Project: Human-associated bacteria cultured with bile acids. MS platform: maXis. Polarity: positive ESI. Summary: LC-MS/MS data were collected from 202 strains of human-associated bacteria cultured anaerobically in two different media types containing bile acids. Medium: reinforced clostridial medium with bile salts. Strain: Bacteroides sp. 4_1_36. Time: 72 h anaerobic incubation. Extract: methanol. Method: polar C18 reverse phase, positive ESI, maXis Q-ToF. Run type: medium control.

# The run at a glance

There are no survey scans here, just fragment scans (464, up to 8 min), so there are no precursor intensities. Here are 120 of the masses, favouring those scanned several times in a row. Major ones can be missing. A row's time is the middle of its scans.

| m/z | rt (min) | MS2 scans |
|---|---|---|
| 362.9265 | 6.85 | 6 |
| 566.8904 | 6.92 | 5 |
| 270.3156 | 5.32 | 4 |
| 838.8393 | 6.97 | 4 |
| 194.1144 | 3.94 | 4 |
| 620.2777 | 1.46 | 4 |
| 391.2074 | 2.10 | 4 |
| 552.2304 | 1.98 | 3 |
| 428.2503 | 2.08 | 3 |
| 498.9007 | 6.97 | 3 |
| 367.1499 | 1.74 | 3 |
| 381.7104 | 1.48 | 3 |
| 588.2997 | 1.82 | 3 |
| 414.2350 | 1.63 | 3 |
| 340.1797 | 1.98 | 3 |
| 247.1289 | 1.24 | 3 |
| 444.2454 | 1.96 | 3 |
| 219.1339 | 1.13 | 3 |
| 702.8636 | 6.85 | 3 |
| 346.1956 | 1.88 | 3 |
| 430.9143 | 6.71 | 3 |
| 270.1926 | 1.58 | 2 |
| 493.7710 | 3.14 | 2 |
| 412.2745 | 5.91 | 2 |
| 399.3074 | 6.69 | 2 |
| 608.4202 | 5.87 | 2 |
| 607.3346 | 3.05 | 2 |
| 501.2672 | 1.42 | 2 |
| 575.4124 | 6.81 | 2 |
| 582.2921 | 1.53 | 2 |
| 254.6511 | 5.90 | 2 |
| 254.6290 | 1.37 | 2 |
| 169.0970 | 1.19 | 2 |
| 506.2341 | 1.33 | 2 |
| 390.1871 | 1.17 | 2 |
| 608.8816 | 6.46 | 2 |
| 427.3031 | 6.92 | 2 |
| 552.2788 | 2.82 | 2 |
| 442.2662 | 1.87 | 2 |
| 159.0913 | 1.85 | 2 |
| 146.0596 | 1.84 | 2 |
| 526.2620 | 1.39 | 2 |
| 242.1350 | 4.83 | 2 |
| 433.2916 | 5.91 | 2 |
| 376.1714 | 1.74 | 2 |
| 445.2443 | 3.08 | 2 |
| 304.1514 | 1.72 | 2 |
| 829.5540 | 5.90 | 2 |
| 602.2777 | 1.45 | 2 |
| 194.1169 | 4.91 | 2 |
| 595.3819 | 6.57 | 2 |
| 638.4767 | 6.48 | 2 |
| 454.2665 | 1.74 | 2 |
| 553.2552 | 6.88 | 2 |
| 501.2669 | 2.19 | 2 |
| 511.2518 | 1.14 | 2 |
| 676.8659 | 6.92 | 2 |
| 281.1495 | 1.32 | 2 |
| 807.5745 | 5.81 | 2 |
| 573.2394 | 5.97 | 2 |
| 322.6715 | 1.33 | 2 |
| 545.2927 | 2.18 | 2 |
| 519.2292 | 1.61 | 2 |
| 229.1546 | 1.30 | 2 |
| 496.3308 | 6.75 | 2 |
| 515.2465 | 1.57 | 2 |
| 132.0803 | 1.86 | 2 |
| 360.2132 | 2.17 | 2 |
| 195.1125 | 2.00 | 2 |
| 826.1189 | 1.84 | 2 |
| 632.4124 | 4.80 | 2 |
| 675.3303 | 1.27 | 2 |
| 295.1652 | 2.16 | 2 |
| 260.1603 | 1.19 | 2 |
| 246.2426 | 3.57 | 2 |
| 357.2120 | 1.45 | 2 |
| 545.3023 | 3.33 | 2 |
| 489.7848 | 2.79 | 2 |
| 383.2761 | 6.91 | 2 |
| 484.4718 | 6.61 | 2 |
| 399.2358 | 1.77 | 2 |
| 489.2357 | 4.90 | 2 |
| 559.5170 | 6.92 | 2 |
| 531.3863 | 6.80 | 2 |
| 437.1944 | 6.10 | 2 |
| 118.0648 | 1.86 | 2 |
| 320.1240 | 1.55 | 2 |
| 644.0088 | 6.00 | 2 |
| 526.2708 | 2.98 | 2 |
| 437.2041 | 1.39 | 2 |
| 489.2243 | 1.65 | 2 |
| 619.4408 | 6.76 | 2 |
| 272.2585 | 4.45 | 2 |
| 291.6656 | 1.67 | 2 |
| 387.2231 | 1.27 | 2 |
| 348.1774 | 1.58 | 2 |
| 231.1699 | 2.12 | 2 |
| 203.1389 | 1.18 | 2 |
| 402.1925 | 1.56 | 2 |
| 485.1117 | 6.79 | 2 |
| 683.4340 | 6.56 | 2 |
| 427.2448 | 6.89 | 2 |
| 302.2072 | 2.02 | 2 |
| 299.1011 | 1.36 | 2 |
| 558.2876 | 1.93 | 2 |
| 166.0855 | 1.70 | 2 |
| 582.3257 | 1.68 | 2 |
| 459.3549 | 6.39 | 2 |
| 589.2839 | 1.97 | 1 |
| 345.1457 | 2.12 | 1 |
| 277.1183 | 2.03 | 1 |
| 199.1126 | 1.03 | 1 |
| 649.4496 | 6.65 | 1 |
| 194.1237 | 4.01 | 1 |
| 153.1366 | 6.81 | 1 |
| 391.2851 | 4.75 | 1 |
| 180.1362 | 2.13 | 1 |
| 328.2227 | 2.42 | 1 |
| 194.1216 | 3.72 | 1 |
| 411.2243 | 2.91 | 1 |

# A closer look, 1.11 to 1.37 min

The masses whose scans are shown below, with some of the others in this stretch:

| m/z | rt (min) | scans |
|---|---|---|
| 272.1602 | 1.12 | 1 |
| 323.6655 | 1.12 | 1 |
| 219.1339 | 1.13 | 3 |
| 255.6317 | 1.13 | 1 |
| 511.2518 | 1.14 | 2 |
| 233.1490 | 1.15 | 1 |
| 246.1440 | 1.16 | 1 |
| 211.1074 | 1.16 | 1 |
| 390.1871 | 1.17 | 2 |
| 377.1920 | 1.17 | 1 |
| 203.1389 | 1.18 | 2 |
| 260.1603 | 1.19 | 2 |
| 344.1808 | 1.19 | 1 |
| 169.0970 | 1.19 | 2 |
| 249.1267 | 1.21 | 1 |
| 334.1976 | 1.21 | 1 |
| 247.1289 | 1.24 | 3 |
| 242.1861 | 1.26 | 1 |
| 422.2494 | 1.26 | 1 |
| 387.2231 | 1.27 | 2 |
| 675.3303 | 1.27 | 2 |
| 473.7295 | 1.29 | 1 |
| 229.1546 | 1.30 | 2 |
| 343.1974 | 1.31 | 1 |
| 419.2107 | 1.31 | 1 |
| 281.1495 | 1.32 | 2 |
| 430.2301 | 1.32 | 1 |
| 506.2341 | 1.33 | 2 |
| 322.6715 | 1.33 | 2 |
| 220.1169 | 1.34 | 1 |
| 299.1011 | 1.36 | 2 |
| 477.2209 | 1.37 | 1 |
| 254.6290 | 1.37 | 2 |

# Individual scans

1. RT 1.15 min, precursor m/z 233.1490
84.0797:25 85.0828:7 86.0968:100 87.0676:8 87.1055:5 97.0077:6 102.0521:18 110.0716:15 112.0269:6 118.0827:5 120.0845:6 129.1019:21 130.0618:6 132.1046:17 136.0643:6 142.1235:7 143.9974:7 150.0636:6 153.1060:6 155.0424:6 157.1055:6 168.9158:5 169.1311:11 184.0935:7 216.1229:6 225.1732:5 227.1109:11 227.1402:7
Likely formula C10H20N2O4 ([M+H]+, ion C10H21N2O4+).
Assigned peaks: 86.0968 = C5H12N+; 142.1235 = C8H16NO+; 216.1229 = C10H18NO4+

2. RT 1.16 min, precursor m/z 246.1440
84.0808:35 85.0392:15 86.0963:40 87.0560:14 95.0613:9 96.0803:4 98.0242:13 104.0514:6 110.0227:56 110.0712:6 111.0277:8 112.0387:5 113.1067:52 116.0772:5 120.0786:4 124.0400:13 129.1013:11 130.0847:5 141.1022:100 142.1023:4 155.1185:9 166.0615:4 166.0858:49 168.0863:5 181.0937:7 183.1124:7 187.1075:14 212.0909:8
Tentatively Asn-Leu, CC(C)CC(NC(=O)C(N)CC(N)=O)C(=O)O or a related isomer (C10H19N3O4, [M+H]+).
Assigned peaks: 84.0808 = C5H10N+; 85.0392 = C3H5N2O+; 86.0963 = C5H12N+; 87.0560 = C3H7N2O+; 95.0613 = C5H7N2+; 96.0803 = C6H10N+; 98.0242 = C4H4NO2+; 110.0227 = C5H4NO2+; 110.0712 = C5H8N3+; 112.0387 = C5H6NO2+; 113.1067 = C6H13N2+; 124.0400 = C6H6NO2+; 141.1022 = C7H13N2O+; 155.1185 = C8H15N2O+; 166.0615 = C7H8N3O2+; 166.0858 = C9H12NO2+; 183.1124 = C9H15N2O2+; 187.1075 = C8H15N2O3+

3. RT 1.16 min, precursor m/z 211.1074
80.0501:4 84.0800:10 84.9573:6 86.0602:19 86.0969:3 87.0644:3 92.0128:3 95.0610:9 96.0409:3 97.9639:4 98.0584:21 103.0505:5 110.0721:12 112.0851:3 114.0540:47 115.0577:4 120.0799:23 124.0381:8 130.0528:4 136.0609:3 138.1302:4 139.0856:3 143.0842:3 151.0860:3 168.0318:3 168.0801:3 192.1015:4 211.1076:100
Tentatively Cyclic-Pro-hyp, O=C1C2CC(O)CN2C(=O)C2CCCN12 or a related isomer (C10H14N2O3, [M+H]+). Class: Carboxylic acids and derivatives.
Assigned peaks: 80.0501 = C5H6N+; 84.0800 = C5H10N+; 86.0602 = C4H8NO+; 86.0969 = C5H12N+; 95.0610 = C5H7N2+; 103.0505 = C3H7N2O2+; 114.0540 = C5H8NO2+; 120.0799 = C8H10N+; 139.0856 = C7H11N2O+; 151.0860 = C8H11N2O+; 211.1076 = precursor

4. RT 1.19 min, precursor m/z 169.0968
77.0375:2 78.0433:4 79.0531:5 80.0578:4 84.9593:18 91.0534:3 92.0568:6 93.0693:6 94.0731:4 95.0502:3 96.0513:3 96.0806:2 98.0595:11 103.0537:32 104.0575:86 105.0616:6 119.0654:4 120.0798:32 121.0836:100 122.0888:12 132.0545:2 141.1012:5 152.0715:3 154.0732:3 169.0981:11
Ion formula probably C8H13N2O2+.

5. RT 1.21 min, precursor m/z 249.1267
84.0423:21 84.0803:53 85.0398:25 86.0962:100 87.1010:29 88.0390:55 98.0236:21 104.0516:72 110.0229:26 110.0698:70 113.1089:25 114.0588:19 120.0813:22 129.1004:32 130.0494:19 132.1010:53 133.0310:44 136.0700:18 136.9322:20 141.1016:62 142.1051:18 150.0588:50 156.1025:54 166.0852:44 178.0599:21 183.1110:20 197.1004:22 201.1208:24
Ion formula probably C10H21N2O3S+. Class: Carboxylic acids and derivatives.
Assigned peaks: 84.0803 = C5H10N+; 85.0398 = C3H5N2O+; 86.0962 = C5H12N+; 88.0390 = C3H6NO2+; 98.0236 = C4H4NO2+; 110.0229 = C5H4NO2+; 120.0813 = C8H10N+; 130.0494 = C5H8NO3+; 132.1010 = C6H14NO2+; 133.0310 = C5H9O2S+; 141.1016 = C7H13N2O+; 150.0588 = C5H12NO2S+; 156.1025 = C8H14NO2+

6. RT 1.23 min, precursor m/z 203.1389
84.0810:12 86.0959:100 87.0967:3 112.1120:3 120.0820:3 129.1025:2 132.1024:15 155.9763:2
Tentatively Ala-Leu, CC(C)CC(NC(=O)C(C)N)C(=O)O or a related isomer (C9H18N2O3, [M+H]+).
Assigned peaks: 84.0810 = C5H10N+; 86.0959 = C5H12N+; 132.1024 = C6H14NO2+

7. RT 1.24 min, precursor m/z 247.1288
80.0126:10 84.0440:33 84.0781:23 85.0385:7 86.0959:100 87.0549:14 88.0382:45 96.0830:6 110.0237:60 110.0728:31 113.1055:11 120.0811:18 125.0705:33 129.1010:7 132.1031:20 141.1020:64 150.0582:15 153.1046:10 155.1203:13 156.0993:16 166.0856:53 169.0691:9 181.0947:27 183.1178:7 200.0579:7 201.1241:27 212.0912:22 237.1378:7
Tentatively aspartylleucine, CC(C)CC(NC(=O)C(N)CC(=O)O)C(=O)O or a related isomer (C10H18N2O5, [M+H]+).
Assigned peaks: 80.0126 = C4H2NO+; 84.0440 = C4H6NO+; 86.0959 = C5H12N+; 87.0549 = C3H7N2O+; 110.0237 = C5H4NO2+; 120.0811 = C8H10N+; 125.0705 = C6H9N2O+; 141.1020 = C7H13N2O+; 166.0856 = C9H12NO2+; 201.1241 = C9H17N2O3+; 212.0912 = C10H14NO4+

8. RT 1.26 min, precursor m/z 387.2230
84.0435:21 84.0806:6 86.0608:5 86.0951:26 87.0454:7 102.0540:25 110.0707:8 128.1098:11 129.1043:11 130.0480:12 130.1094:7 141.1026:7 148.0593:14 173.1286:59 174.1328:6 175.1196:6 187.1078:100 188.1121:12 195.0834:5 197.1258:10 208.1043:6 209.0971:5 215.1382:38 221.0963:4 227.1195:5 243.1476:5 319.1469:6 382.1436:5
Ion formula probably C17H31N4O6+.
Assigned peaks: 84.0435 = C4H6NO+; 84.0806 = C5H10N+; 86.0608 = C4H8NO+; 102.0540 = C4H8NO2+; 110.0707 = C5H8N3+; 141.1026 = C7H13N2O+; 173.1286 = C8H17N2O2+; 175.1196 = C6H15N4O2+; 187.1078 = C8H15N2O3+; 209.0971 = C15H13O+; 215.1382 = C10H19N2O3+

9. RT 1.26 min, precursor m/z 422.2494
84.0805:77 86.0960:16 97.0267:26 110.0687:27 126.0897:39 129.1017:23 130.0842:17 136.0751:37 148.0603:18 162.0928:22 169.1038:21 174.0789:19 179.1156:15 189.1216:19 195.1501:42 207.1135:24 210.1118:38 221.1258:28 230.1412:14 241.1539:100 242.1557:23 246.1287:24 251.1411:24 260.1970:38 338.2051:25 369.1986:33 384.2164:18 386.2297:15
Likely formula C18H35N3O8 ([M+H]+, ion C18H36N3O8+). This scan alone may not settle the call.
Assigned peaks: 84.0805 = C5H10N+; 86.0960 = C5H12N+; 97.0267 = C3H3N3O+•; 136.0751 = C8H10NO+; 148.0603 = C5H10NO4+; 174.0789 = C10H10N2O+•; 195.1501 = C11H19N2O+; 207.1135 = C11H15N2O2+; 210.1118 = C11H16NO3+; 230.1412 = C14H18N2O+•; 241.1539 = C12H21N2O3+; 260.1970 = C12H26N3O3+; 386.2297 = C18H32N3O6+

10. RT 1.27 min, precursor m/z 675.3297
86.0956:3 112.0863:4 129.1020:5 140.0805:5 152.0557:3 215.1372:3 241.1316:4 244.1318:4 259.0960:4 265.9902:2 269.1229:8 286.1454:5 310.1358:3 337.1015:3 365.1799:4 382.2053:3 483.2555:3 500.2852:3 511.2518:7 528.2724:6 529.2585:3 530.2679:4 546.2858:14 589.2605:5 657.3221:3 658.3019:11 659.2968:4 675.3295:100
Likely formula C27H46N8O12 ([M+H]+, ion C27H47N8O12+). This scan alone may not settle the call.
Structure candidates for C27H46N8O12 [M+H]+, most likely first: CC(C)CC(NC(=O)C(CCC(=O)O)NC(=O)C(N)CCCN=C(N)N)C(=O)NC(CCC(=O)O)C(=O)NC(CCC(=O)O)C(=O)O 0.12; CCC(C)C(NC(=O)C(CCC(=O)O)NC(=O)C(N)CCCNC(=N)N)C(=O)NC(CCC(=O)O)C(=O)NC(CCC(=O)O)C(=O)O (in silico) 0.03; none of these 0.85
Assigned peaks: 86.0956 = C5H12N+; 112.0863 = C5H10N3+; 259.0960 = C15H15O4+; 310.1358 = C9H20N5O7+; 657.3221 = C27H45N8O11+; 658.3019 = C27H44N7O12+; 659.2968 = C26H43N8O12+; 675.3295 = precursor

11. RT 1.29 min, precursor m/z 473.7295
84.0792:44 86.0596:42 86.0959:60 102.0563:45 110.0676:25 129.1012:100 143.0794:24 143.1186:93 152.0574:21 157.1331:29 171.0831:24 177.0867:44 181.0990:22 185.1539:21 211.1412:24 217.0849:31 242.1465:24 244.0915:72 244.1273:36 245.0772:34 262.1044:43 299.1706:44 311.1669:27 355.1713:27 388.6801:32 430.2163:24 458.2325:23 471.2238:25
Low-mass fragments fit 143.1186 C7H15N2O+, 86.0959 C5H12N+, 86.0596 C4H8NO+.

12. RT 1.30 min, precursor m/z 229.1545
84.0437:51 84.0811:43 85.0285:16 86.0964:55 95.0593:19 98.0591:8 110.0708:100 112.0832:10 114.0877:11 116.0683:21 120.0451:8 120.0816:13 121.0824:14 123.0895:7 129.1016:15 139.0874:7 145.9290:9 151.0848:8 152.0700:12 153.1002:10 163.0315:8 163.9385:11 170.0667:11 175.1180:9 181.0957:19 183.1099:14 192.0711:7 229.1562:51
Ion formula probably C11H21N2O3+.

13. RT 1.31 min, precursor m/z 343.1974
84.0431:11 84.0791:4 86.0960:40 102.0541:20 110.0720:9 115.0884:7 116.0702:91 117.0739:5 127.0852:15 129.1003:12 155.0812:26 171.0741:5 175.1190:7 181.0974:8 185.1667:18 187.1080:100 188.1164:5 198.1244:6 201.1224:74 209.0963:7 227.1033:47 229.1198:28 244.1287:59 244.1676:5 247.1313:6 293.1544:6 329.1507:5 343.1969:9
Likely formula C15H26N4O5 ([M+H]+, ion C15H27N4O5+).
Assigned peaks: 86.0960 = C5H12N+; 102.0541 = C4H8NO2+; 110.0720 = C5H8N3+; 116.0702 = C5H10NO2+; 155.0812 = C7H11N2O2+; 175.1190 = C6H15N4O2+; 181.0974 = C9H13N2O2+; 187.1080 = C8H15N2O3+; 198.1244 = C9H16N3O2+; 201.1224 = C9H17N2O3+; 227.1033 = C10H15N2O4+; 229.1198 = C13H15N3O+•; 244.1287 = C10H18N3O4+; 343.1969 = precursor

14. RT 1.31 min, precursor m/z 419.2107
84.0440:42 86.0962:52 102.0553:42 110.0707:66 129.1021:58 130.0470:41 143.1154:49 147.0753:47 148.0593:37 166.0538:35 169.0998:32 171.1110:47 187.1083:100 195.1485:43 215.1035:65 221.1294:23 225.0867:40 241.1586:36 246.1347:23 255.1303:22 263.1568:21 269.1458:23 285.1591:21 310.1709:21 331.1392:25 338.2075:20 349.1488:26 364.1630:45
Low-mass fragments fit 110.0707 C5H8N3+, 102.0553 C4H8NO2+, 86.0962 C5H12N+, 84.0440 C4H6NO+.

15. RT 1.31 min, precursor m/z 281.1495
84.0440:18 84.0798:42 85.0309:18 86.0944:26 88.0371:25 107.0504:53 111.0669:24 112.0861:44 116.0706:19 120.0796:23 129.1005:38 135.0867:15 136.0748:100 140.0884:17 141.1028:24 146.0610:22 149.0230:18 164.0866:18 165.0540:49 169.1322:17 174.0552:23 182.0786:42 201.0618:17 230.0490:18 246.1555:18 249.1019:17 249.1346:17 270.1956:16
Ion formula probably C14H21N2O4+. This scan alone may not settle the call.

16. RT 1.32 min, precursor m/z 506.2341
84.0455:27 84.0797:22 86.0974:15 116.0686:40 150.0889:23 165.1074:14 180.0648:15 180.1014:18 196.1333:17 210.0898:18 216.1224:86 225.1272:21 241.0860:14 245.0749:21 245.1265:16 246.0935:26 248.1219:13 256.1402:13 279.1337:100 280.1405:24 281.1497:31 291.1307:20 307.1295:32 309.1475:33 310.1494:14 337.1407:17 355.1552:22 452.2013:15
Ion formula probably C21H36N3O11+.
Structure candidates for C21H35N3O11 [M+H]+, most likely first: CC(C)C(NCC(=O)C(O)C(O)C(O)CO)C(=O)NC(CCC(=O)O)C(=O)N1CCCC1C(=O)O (in silico) 0.13; none of these 0.87
Assigned peaks: 86.0974 = C5H12N+; 180.0648 = C9H10NO3+; 180.1014 = C10H14NO2+; 196.1333 = C11H18NO2+; 210.0898 = C11H14O4+•; 216.1224 = C10H18NO4+; 225.1272 = C16H17O+; 241.0860 = C15H13O3+; 246.0935 = C5H16N3O8+; 256.1402 = C9H22NO7+; 279.1337 = C14H19N2O4+; 280.1405 = C11H22NO7+; 281.1497 = C14H21N2O4+; 309.1475 = C20H21O3+; 452.2013 = C21H30N3O8+

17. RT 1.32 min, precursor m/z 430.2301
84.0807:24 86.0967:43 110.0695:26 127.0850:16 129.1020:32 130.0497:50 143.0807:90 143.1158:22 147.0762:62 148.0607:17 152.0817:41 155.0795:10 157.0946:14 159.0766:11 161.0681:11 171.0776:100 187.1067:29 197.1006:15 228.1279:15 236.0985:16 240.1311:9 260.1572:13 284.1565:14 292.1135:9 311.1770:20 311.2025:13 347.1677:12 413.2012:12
Ion formula probably C18H32N5O7+.
Assigned peaks: 84.0807 = C5H10N+; 86.0967 = C5H12N+; 130.0497 = C5H8NO3+; 143.0807 = C6H11N2O2+; 147.0762 = C5H11N2O3+; 148.0607 = C5H10NO4+; 152.0817 = C7H10N3O+; 155.0795 = C5H9N5O+•; 159.0766 = C6H11N2O3+; 236.0985 = C6H14N5O5+; 240.1311 = C6H18N5O5+; 284.1565 = C8H22N5O6+; 292.1135 = C10H18N3O7+; 347.1677 = C14H25N3O7+•; 413.2012 = C18H29N4O7+

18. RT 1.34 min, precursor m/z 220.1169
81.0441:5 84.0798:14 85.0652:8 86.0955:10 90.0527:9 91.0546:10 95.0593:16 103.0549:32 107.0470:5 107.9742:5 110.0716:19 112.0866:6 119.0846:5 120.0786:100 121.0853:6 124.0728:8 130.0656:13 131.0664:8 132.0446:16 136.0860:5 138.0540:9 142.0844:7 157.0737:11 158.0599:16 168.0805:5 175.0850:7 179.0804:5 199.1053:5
Ion formula probably C9H18NO5+. This scan alone may not settle the call.
Assigned peaks: 85.0652 = C5H9O+; 86.0955 = C5H12N+; 91.0546 = C7H7+; 103.0549 = C8H7+; 121.0853 = C5H13O3+; 130.0656 = C9H8N+; 132.0446 = C8H6NO+; 138.0540 = C7H8NO2+

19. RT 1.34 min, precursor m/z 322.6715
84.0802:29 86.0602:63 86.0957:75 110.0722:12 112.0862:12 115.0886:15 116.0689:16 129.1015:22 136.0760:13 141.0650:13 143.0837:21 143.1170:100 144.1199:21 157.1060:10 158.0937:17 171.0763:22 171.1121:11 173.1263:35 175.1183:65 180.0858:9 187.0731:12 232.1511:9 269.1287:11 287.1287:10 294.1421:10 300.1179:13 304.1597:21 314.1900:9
Low-mass fragments fit 112.0862 C5H10N3+, 86.0957 C5H12N+, 86.0602 C4H8NO+, 84.0802 C5H10N+.

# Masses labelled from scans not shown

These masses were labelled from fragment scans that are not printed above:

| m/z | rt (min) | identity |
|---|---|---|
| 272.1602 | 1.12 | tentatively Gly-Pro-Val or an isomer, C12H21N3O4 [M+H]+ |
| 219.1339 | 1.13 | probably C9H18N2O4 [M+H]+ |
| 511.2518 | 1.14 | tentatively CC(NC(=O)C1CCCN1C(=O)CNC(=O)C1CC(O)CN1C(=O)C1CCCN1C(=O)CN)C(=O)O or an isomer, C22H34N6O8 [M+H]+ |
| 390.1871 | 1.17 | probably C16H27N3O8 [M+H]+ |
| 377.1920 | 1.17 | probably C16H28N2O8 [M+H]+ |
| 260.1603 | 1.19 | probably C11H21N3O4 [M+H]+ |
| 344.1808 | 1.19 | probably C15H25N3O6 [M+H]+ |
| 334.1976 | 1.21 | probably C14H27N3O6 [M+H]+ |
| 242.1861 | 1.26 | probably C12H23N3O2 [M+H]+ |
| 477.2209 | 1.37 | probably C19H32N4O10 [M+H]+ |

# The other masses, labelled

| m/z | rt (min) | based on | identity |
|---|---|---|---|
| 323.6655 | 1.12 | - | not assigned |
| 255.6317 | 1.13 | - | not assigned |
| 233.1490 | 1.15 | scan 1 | probably C10H20N2O4 [M+H]+ |
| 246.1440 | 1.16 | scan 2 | tentatively Asn-Leu or an isomer, C10H19N3O4 [M+H]+ |
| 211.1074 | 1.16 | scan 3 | tentatively Cyclic-Pro-hyp or an isomer, C10H14N2O3 [M+H]+ |
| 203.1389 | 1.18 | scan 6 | tentatively Ala-Leu or an isomer, C9H18N2O3 [M+H]+ |
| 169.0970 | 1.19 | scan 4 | tentatively C8H13N2O2+ |
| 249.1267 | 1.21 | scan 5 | tentatively C10H21N2O3S+ |
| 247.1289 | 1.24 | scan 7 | tentatively aspartylleucine or an isomer, C10H18N2O5 [M+H]+ |
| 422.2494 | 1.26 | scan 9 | probably C18H35N3O8 [M+H]+ |
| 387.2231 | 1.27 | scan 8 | tentatively C17H31N4O6+ |
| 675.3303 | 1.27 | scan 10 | probably C27H46N8O12 [M+H]+ |
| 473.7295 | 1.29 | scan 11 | not assigned |
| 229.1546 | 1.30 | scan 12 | tentatively C11H21N2O3+ |
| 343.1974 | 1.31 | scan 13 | probably C15H26N4O5 [M+H]+ |
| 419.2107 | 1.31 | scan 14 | not assigned |
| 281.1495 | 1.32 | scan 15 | tentatively C14H21N2O4+ |
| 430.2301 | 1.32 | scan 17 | tentatively C18H32N5O7+ |
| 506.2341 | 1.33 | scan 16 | tentatively C21H36N3O11+ |
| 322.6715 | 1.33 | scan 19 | not assigned |
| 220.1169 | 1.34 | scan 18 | tentatively C9H18NO5+ |
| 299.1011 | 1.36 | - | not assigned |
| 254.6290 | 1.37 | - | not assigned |